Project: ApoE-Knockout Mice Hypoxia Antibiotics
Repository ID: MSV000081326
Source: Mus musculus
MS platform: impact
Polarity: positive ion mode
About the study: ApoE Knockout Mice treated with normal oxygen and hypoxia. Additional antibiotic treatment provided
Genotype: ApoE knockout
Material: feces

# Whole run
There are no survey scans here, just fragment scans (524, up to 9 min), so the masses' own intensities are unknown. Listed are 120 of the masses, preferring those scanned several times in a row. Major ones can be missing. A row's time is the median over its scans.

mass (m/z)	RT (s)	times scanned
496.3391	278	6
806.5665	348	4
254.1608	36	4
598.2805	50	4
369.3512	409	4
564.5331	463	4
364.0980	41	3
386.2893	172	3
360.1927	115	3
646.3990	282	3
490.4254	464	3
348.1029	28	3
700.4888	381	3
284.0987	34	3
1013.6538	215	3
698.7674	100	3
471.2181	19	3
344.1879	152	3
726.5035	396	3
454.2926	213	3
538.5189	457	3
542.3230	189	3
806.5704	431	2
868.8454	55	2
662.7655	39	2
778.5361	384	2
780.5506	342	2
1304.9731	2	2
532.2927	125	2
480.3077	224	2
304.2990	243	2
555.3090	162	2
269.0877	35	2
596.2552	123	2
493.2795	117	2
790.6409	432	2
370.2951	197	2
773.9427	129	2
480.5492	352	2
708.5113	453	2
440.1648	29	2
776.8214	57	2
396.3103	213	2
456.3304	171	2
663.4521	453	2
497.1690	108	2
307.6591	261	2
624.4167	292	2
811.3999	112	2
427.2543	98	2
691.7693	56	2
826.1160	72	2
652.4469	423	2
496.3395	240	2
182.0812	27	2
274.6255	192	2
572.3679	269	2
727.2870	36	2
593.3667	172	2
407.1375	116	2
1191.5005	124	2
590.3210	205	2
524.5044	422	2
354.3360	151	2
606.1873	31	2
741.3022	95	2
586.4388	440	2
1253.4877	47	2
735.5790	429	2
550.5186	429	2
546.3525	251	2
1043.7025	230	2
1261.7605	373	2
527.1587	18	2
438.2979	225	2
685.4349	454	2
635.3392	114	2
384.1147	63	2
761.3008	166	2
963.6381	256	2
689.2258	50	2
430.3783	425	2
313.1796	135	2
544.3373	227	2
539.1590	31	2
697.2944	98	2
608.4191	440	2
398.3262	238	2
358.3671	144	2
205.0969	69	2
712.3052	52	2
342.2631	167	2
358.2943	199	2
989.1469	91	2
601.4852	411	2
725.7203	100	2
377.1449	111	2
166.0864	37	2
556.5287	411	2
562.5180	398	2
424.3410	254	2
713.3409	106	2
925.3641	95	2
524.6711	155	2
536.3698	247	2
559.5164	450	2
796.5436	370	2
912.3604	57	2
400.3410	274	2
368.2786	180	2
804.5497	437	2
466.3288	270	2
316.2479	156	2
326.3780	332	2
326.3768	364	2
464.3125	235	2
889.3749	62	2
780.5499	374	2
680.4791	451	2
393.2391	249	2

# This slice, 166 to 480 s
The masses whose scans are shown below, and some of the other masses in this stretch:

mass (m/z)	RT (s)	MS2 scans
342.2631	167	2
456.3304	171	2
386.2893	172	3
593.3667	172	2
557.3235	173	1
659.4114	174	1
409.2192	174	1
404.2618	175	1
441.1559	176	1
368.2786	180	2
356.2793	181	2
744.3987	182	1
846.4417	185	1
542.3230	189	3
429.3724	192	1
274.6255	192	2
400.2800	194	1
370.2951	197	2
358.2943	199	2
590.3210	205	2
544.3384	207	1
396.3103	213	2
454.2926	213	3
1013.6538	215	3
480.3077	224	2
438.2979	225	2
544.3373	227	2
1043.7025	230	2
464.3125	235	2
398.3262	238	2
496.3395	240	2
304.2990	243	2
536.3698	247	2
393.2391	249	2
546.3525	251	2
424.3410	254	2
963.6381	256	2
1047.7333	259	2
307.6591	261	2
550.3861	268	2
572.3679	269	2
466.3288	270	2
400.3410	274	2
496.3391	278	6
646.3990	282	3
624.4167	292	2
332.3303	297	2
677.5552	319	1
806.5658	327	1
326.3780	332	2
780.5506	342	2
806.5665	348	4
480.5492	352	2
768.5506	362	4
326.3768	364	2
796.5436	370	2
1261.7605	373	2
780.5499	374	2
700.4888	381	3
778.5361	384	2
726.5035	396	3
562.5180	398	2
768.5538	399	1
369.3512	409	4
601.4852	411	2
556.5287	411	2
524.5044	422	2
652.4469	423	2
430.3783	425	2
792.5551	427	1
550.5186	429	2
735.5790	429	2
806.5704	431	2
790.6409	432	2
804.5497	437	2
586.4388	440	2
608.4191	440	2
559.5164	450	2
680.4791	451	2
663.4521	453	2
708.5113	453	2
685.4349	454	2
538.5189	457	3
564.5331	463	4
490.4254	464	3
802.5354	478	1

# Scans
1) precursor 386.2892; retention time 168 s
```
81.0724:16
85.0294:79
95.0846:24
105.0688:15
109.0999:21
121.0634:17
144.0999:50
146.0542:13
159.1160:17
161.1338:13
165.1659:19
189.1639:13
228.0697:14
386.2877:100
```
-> Best ion formula, uncertain: C21H40NO5+.

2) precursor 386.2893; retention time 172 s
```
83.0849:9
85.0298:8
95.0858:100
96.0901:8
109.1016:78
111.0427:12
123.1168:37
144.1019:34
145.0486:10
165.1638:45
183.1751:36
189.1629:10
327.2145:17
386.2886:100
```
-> Likely formula C21H39NO5 ([M+H]+, ion C21H40NO5+).
Peak formulas, by exact mass:
- 386.2886 precursor
- 327.2145 C18H31O5+ loss of C3H9N
- 189.1629 C14H21+
- 183.1751 C12H23O+
- 165.1638 C12H21+
- 145.0486 C6H9O4+
- 144.1019 C7H14NO2+
- 123.1168 C9H15+
- 109.1016 C8H13+
- 95.0858 C7H11+
- 83.0849 C6H11+

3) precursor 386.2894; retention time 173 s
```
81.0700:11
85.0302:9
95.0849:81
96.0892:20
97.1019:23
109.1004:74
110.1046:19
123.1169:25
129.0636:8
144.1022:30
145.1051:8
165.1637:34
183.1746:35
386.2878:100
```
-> Likely formula C21H39NO5 ([M+H]+, ion C21H40NO5+).
Peak formulas, by exact mass:
- 386.2878 precursor
- 183.1746 C12H23O+
- 165.1637 C12H21+
- 144.1022 C7H14NO2+
- 123.1169 C9H15+
- 109.1004 C8H13+
- 97.1019 C7H13+
- 95.0849 C7H11+
- 81.0700 C6H9+

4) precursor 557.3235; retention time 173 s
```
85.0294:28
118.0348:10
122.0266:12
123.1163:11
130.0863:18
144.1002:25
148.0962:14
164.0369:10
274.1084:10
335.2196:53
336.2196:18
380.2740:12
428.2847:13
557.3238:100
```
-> Fragments with one fitting formula: 148.0962 C6H14NO3+, 123.1163 C9H15+.

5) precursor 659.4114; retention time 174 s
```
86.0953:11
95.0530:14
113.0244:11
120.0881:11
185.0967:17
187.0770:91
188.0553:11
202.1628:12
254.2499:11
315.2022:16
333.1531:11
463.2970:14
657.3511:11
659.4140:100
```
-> Fragments with one fitting formula: 86.0953 C5H12N+.

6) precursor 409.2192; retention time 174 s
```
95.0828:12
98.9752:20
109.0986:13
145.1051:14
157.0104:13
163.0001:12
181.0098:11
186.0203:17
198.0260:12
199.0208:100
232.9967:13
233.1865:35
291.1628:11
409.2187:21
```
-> Best ion formula, uncertain: C20H34NaO7+.
Peak formulas, by exact mass:
- 409.2187 precursor
- 233.1865 C14H26NaO+
- 199.0208 C6H8NaO6+
- 181.0098 C6H6NaO5+
- 163.0001 C6H4NaO4+
- 157.0104 C4H6NaO5+
Structure candidates for C20H34O7 [M+Na]+, most likely first:
- 15% CCCCCCCCCCCCCC(=O)OCC(O)C1OC(=O)C(O)=C1O
- 9% CCCCCCCCCCCCC(=O)COC1=C(O)C(=O)OC1C(O)CO
- 4% CCCCCCCCCCCCCC(=O)OC1=C(O)C(C(O)CO)OC1=O
- 72% something else

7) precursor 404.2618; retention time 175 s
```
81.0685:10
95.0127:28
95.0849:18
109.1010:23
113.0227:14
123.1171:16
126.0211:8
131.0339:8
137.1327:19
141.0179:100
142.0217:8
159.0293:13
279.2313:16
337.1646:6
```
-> Likely formula C20H34O7 ([M+NH4]+, ion C20H38NO7+). A better scan would help confirm this.
Peak formulas, by exact mass:
- 279.2313 C18H31O2+
- 159.0293 C6H7O5+
- 141.0179 C6H5O4+
- 137.1327 C10H17+
- 131.0339 C5H7O4+
- 123.1171 C9H15+
- 113.0227 C5H5O3+
- 109.1010 C8H13+
- 95.0849 C7H11+
- 95.0127 C5H3O2+
Structure candidates for C20H34O7 [M+NH4]+, most likely first:
- 29% CCCCCCCCCCCCCC(=O)OCC(O)C1OC(=O)C(O)=C1O
- 4% CCCCCCCCCCCCOC1=C(O)C(C(O)COC(C)=O)OC1=O
- 67% something else

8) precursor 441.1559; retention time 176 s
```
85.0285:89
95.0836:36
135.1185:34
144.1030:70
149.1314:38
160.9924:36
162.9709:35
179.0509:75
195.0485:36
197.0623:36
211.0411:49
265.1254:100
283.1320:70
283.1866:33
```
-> Mass differences fit C6H8O6 to 265.1254. Fragments with one fitting formula: 149.1314 C11H17+, 85.0285 C4H5O2+.

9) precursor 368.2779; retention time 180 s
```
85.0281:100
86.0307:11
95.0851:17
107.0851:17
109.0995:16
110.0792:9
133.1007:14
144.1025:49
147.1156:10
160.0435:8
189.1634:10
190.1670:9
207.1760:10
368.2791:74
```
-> Composition C21H38NO4+; not identified further. A better scan would help confirm this.
Peak formulas, by exact mass:
- 368.2791 precursor
- 189.1634 C14H21+
- 144.1025 C7H14NO2+
- 133.1007 C10H13+
- 107.0851 C8H11+
- 95.0851 C7H11+
- 85.0281 C4H5O2+

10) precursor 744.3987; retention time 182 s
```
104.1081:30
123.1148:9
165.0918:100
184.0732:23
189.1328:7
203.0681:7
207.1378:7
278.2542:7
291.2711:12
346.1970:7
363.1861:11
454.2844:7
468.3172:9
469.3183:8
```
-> Likely formula C37H61NO12S ([M+H]+, ion C37H62NO12S+). A better scan would help confirm this.
Peak formulas, by exact mass:
- 468.3172 C22H46NO9+
- 454.2844 C21H44NO7S+
- 207.1378 C13H19O2+
- 165.0918 C10H13O2+
Structure candidates for C37H61NO12S [M+H]+, most likely first:
- 17% Cc1c(C)c2c(c(C)c1OC1OC(C(=O)O)C(O)C(O)C1O)CCC(C)(CCCC(C)CCCC(C)CCCC(C)C(=O)NCCS(=O)(=O)O)O2 (in silico)
- 83% something else

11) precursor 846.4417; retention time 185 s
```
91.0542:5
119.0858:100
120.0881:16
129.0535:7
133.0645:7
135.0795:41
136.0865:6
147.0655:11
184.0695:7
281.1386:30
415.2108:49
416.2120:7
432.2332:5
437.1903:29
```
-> Best ion formula, uncertain: C48H64NO12+. This ion alone may not settle the call.
Peak formulas, by exact mass:
- 437.1903 C33H25O+
- 432.2332 C31H30NO+
- 415.2108 C24H31O6+
- 281.1386 C15H21O5+
- 147.0655 C6H11O4+
- 135.0795 C9H11O+
- 133.0645 C9H9O+
- 129.0535 C6H9O3+
- 119.0858 C9H11+
- 91.0542 C7H7+

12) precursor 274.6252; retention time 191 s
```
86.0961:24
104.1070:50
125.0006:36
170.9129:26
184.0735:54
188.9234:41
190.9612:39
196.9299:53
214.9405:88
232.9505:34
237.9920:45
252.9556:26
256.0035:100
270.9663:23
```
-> No confident match or formula.

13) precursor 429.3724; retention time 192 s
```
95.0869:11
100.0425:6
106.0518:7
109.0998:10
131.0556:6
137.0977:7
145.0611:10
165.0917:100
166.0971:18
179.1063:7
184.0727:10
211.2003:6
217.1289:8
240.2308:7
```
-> Best ion formula, uncertain: C29H49O2+.
Peak formulas, by exact mass:
- 179.1063 C11H15O2+
- 165.0917 C10H13O2+

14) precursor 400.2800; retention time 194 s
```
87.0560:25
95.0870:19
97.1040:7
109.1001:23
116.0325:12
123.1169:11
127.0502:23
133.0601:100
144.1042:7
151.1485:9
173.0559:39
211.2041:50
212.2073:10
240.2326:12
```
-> Tentatively CCCCCCCCCCCCCC(=O)NCC(=O)NC(CC(N)=O)C(=O)O or a related isomer (C20H37N3O5, [M+H]+).
Peak formulas, by exact mass:
- 240.2326 C15H30NO+
- 173.0559 C6H9N2O4+
- 151.1485 C11H19+
- 133.0601 C4H9N2O3+
- 127.0502 C5H7N2O2+
- 123.1169 C9H15+
- 109.1001 C8H13+
- 87.0560 C3H7N2O+

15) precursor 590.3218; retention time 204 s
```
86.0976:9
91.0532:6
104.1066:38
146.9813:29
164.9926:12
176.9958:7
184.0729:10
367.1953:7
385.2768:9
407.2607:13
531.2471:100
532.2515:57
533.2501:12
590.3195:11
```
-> Tentatively the lipid LPC 22:6 (C30H50NO7P, [M+Na]+).
Peak formulas, by exact mass:
- 590.3195 precursor
- 531.2471 C27H41NaO7P+ loss of C3H9N
- 164.9926 C2H7NaO5P+
- 146.9813 C2H5NaO4P+
- 104.1066 C5H14NO+
- 91.0532 C7H7+

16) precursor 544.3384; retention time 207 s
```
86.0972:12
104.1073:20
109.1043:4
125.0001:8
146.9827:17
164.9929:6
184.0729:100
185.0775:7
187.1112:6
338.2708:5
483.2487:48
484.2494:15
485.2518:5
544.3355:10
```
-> Tentatively the lipid LPC 20:4 (C28H50NO7P, [M+H]+).
Peak formulas, by exact mass:
- 187.1112 C13H15O+
- 184.0729 C5H15NO4P+
- 125.0001 C2H6O4P+
- 104.1073 C5H14NO+
- 86.0972 C5H12N+

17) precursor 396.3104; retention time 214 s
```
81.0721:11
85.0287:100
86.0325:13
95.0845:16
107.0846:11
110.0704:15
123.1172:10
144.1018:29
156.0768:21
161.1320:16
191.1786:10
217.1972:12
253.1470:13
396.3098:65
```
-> Best ion formula, uncertain: C23H42NO4+.
Peak formulas, by exact mass:
- 396.3098 precursor
- 191.1786 C14H23+
- 161.1320 C12H17+
- 144.1018 C7H14NO2+
- 123.1172 C9H15+
- 107.0846 C8H11+
- 95.0845 C7H11+
- 85.0287 C4H5O2+

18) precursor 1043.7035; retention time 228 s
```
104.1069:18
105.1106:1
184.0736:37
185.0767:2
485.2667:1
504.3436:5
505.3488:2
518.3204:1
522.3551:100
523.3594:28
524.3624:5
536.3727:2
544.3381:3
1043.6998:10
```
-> Composition C52H105N2O14P2+; not identified further. Some main peaks are unassigned, so the spectrum may be mixed.

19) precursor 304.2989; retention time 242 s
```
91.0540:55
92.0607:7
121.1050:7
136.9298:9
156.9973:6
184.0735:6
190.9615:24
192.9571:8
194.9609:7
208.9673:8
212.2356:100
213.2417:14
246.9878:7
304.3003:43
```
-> Composition C21H38N+; not identified further.

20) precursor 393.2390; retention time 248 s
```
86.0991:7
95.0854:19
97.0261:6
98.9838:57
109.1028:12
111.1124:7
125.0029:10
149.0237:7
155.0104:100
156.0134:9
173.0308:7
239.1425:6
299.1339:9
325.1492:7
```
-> Likely formula C19H37O6P ([M+H]+, ion C19H38O6P+).
Peak formulas, by exact mass:
- 155.0104 C3H8O5P+
- 149.0237 C8H5O3+
- 98.9838 H4O4P+
- 95.0854 C7H11+

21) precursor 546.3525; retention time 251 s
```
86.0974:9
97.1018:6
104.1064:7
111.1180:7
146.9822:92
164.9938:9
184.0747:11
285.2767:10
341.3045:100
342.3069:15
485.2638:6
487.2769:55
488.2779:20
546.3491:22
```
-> Likely the lipid LPC 18:0 (C26H54NO7P, [M+Na]+).
Peak formulas, by exact mass:
- 546.3491 precursor
- 487.2769 C23H45NaO7P+ loss of C3H9N
- 341.3045 C21H41O3+
- 285.2767 C18H37O2+
- 184.0747 C12H10NO+
- 146.9822 C2H5NaO4P+
- 104.1064 C5H14NO+
- 97.1018 C7H13+

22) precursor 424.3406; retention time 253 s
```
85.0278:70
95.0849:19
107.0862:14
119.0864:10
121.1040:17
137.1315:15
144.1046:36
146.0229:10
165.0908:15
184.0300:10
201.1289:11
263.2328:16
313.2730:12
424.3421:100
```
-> Best ion formula, uncertain: C25H46NO4+.

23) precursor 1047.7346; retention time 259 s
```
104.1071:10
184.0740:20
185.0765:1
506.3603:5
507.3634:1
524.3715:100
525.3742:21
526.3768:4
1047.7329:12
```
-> Composition C52H109N2O14P2+; not identified further. Some main peaks are unassigned, so the spectrum may be mixed.

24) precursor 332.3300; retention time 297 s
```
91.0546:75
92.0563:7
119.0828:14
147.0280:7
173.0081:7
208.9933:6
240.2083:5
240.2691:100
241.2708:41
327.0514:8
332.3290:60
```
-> Composition C23H42N+; not identified further. Likely class: Benzene and substituted derivatives. A better scan would help confirm this.
Peak formulas, by exact mass:
- 332.3290 precursor
- 240.2691 C16H34N+ loss of C7H8
- 91.0546 C7H7+

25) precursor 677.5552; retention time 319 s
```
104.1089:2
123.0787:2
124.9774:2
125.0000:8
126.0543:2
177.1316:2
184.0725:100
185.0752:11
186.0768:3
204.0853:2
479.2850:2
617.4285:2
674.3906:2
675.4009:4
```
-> Lipid: SM 32:0;O2 (C37H77N2O6P, [M+H]+).
Peak formulas, by exact mass:
- 184.0725 C5H15NO4P+
- 125.0000 C2H6O4P+

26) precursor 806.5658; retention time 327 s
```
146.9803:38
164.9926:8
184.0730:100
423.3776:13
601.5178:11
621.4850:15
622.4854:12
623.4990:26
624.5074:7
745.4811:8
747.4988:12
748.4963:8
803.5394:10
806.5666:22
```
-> Likely formula C46H80NO8P ([M+H]+, ion C46H81NO8P+).
Peak formulas, by exact mass:
- 806.5666 precursor
- 747.4988 C43H72O8P+ loss of C3H9N
- 622.4854 C40H64NO4+
- 601.5178 C39H69O4+
- 184.0730 C5H15NO4P+

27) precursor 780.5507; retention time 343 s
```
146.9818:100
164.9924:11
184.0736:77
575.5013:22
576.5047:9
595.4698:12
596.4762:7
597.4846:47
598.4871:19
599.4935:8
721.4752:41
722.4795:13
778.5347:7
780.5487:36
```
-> Tentatively the lipid PC 34:2 (C42H80NO8P, [M+Na]+).
Peak formulas, by exact mass:
- 780.5487 precursor
- 721.4752 C39H71NaO8P+ loss of C3H9N
- 164.9924 C2H7NaO5P+
- 146.9818 C2H5NaO4P+

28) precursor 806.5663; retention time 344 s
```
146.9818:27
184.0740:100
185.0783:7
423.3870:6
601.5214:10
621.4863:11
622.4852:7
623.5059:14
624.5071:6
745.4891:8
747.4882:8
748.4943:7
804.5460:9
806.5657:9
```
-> Likely the lipid PC 38:6 (C46H80NO8P, [M+H]+).
Peak formulas, by exact mass:
- 806.5657 precursor
- 748.4943 C42H71NO8P+ loss of C4H10
- 622.4852 C40H64NO4+
- 184.0740 C5H15NO4P+

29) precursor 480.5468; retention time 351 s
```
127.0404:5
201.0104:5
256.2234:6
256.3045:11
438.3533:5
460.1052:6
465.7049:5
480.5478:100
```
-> Best ion formula, uncertain: C33H70N+. A better scan would help confirm this.

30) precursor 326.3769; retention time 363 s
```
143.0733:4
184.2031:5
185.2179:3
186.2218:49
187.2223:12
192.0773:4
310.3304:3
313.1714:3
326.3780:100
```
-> Tentatively Didecyl-dimethylammonium, CCCCCCCCCC[N+](C)(C)CCCCCCCCCC or a related isomer (C22H48N, [M]+). Likely class: Organonitrogen compounds. A better scan would help confirm this.
Peak formulas, by exact mass:
- 326.3780 precursor
- 186.2218 C12H28N+

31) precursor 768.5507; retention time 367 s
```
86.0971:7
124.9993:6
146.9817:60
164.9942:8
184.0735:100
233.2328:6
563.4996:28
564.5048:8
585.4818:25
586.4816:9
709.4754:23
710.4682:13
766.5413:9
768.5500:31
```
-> Best ion formula, uncertain: C43H79NO8P+.
Peak formulas, by exact mass:
- 768.5500 precursor
- 709.4754 C40H70O8P+ loss of C3H9N
- 586.4816 C37H64NO4+
- 563.4996 C36H67O4+
- 184.0735 C5H15NO4P+
- 164.9942 C4H6O5P+
- 124.9993 C2H6O4P+
- 86.0971 C5H12N+

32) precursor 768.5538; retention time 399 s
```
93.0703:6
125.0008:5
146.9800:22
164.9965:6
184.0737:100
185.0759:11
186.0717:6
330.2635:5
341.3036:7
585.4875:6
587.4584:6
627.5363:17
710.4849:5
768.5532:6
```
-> Composition C43H79NO8P+; not identified further. Likely class: Glycerophospholipids.
Peak formulas, by exact mass:
- 768.5532 precursor
- 627.5363 C41H71O4+
- 587.4584 C37H64O3P+
- 585.4875 C38H65O4+
- 341.3036 C21H41O3+
- 330.2635 C18H36NO4+
- 184.0737 C5H15NO4P+
- 93.0703 C7H9+

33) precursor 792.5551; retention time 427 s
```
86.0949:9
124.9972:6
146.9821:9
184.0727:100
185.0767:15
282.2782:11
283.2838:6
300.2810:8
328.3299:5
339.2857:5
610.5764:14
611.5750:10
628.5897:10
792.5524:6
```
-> Likely formula C45H78NO8P ([M+H]+, ion C45H79NO8P+).
Peak formulas, by exact mass:
- 792.5524 precursor
- 611.5750 C42H75O2+
- 282.2782 C18H36NO+
- 184.0727 C5H15NO4P+

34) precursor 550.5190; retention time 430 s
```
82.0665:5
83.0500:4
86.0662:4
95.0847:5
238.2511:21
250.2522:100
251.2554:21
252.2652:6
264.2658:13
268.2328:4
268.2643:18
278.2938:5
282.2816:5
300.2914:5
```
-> Likely formula C35H67NO3 ([M+H]+, ion C35H68NO3+).
Peak formulas, by exact mass:
- 268.2643 C17H34NO+
- 250.2522 C17H32N+
- 95.0847 C7H11+
- 83.0500 C5H7O+

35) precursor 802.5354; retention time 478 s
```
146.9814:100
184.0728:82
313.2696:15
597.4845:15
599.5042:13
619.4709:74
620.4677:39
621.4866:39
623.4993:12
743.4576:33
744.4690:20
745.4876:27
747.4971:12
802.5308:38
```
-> [M+Na]+ of PC 36:5, C44H78NO8P.
Peak formulas, by exact mass:
- 802.5308 precursor
- 744.4690 C41H70NaO8P+•
- 743.4576 C41H69NaO8P+ loss of C3H9N
- 599.5042 C39H67O4+
- 146.9814 C2H5NaO4P+

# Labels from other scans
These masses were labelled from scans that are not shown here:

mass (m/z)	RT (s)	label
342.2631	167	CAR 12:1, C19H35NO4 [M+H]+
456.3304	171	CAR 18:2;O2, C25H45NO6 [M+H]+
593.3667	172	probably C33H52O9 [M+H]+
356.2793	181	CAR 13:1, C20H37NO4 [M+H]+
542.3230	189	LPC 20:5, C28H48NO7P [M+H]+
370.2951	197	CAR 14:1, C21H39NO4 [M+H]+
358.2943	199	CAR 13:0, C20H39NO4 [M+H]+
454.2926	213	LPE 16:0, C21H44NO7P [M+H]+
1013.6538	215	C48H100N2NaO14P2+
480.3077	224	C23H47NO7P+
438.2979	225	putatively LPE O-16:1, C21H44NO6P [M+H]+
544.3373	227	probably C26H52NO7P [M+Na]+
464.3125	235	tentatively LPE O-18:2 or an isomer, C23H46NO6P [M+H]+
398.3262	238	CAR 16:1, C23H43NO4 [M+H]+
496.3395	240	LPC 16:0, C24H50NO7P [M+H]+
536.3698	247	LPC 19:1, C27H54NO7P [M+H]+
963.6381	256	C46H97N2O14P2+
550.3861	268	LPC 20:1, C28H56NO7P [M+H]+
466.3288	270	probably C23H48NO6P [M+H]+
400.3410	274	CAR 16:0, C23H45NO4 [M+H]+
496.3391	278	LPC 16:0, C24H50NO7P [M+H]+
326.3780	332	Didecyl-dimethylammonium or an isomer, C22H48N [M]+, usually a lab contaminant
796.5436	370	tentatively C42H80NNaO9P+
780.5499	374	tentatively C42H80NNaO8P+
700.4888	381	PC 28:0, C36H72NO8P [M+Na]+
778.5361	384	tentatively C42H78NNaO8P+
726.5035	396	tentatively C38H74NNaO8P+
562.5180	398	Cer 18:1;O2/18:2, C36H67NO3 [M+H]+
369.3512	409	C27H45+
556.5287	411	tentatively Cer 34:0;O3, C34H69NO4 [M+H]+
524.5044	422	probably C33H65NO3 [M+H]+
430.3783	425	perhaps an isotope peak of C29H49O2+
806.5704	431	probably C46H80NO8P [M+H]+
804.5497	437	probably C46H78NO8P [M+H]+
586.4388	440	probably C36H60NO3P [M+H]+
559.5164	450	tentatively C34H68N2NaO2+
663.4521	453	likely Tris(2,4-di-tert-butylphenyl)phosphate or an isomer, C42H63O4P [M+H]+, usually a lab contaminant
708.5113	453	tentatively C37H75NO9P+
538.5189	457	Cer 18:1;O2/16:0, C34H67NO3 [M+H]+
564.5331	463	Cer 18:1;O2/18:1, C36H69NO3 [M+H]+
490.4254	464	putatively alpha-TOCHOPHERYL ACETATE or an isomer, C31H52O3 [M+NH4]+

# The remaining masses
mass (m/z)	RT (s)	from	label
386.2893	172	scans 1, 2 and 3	probably C21H39NO5 [M+H]+
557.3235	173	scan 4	unknown
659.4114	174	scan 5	unknown
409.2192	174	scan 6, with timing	probably [M+Na]+ of the molecule that gives 404.2618 (C20H34O7)
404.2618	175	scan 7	probably C20H34O7 [M+NH4]+
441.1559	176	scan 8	unknown
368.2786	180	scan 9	probably C21H38NO4+
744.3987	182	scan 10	probably C37H61NO12S [M+H]+
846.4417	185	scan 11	tentatively C48H64NO12+
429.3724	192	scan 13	tentatively C29H49O2+
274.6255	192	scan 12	unknown
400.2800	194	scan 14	tentatively CCCCCCCCCCCCCC(=O)NCC(=O)NC(CC(N)=O)C(=O)O or an isomer, C20H37N3O5 [M+H]+
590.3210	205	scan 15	tentatively LPC 22:6, C30H50NO7P [M+Na]+
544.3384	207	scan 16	tentatively LPC 20:4, C28H50NO7P [M+H]+
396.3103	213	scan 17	tentatively C23H42NO4+
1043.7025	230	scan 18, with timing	probably [2M+H]+ of the molecule that gives 544.3373 (C26H52NO7P)
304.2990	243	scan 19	probably C21H38N+
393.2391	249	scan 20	probably C19H37O6P [M+H]+
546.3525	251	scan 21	likely LPC 18:0, C26H54NO7P [M+Na]+
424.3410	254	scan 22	tentatively C25H46NO4+
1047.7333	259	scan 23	probably C52H109N2O14P2+ (the spectrum may be mixed)
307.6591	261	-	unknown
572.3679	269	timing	probably [M+Na]+ of the molecule that gives 550.3861 (LPC 20:1)
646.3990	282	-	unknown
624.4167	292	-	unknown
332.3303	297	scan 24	probably C23H42N+
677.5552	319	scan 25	SM 32:0;O2, C37H77N2O6P [M+H]+
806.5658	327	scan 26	probably C46H80NO8P [M+H]+
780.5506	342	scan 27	tentatively PC 34:2, C42H80NO8P [M+Na]+
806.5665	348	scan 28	likely PC 38:6, C46H80NO8P [M+H]+
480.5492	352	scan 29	tentatively C33H70N+
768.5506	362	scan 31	tentatively C43H79NO8P+
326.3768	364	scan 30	tentatively Didecyl-dimethylammonium or an isomer, C22H48N [M]+, usually a lab contaminant
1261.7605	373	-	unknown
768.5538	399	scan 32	C43H79NO8P+
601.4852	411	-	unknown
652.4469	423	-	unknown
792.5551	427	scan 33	probably C45H78NO8P [M+H]+
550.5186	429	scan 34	probably C35H67NO3 [M+H]+
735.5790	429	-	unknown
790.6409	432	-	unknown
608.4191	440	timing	probably [M+Na]+ of the molecule that gives 586.4388 (C36H60NO3P)
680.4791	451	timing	probably [M+NH4]+ of the molecule that gives 663.4521 (likely Tris(2,4-di-tert-butylphenyl)phosphate or an isomer), usually a lab contaminant
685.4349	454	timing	probably [M+Na]+ of the molecule that gives 663.4521 (likely Tris(2,4-di-tert-butylphenyl)phosphate or an isomer), usually a lab contaminant
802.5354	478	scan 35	PC 36:5, C44H78NO8P [M+Na]+

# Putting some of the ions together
- At 175 s, 2 masses probably come from one molecule, C20H34O7: 404.2618 [M+NH4]+ and 409.2192 [M+Na]+.
- At 227 s, 2 masses probably come from one molecule, C26H52NO7P: 544.3373 [M+Na]+ and 1043.7025 [2M+H]+.
- At 268 s, 2 masses probably come from one molecule, LPC 20:1 (C28H56NO7P): 550.3861 [M+H]+ and 572.3679 [M+Na]+.
- At 440 s, 2 masses probably come from one molecule, C36H60NO3P: 586.4388 [M+H]+ and 608.4191 [M+Na]+.
- At 453 s, 3 masses probably come from one molecule, likely Tris(2,4-di-tert-butylphenyl)phosphate or an isomer (C42H63O4P), usually a lab contaminant: 663.4521 [M+H]+, 685.4349 [M+Na]+ and 680.4791 [M+NH4]+.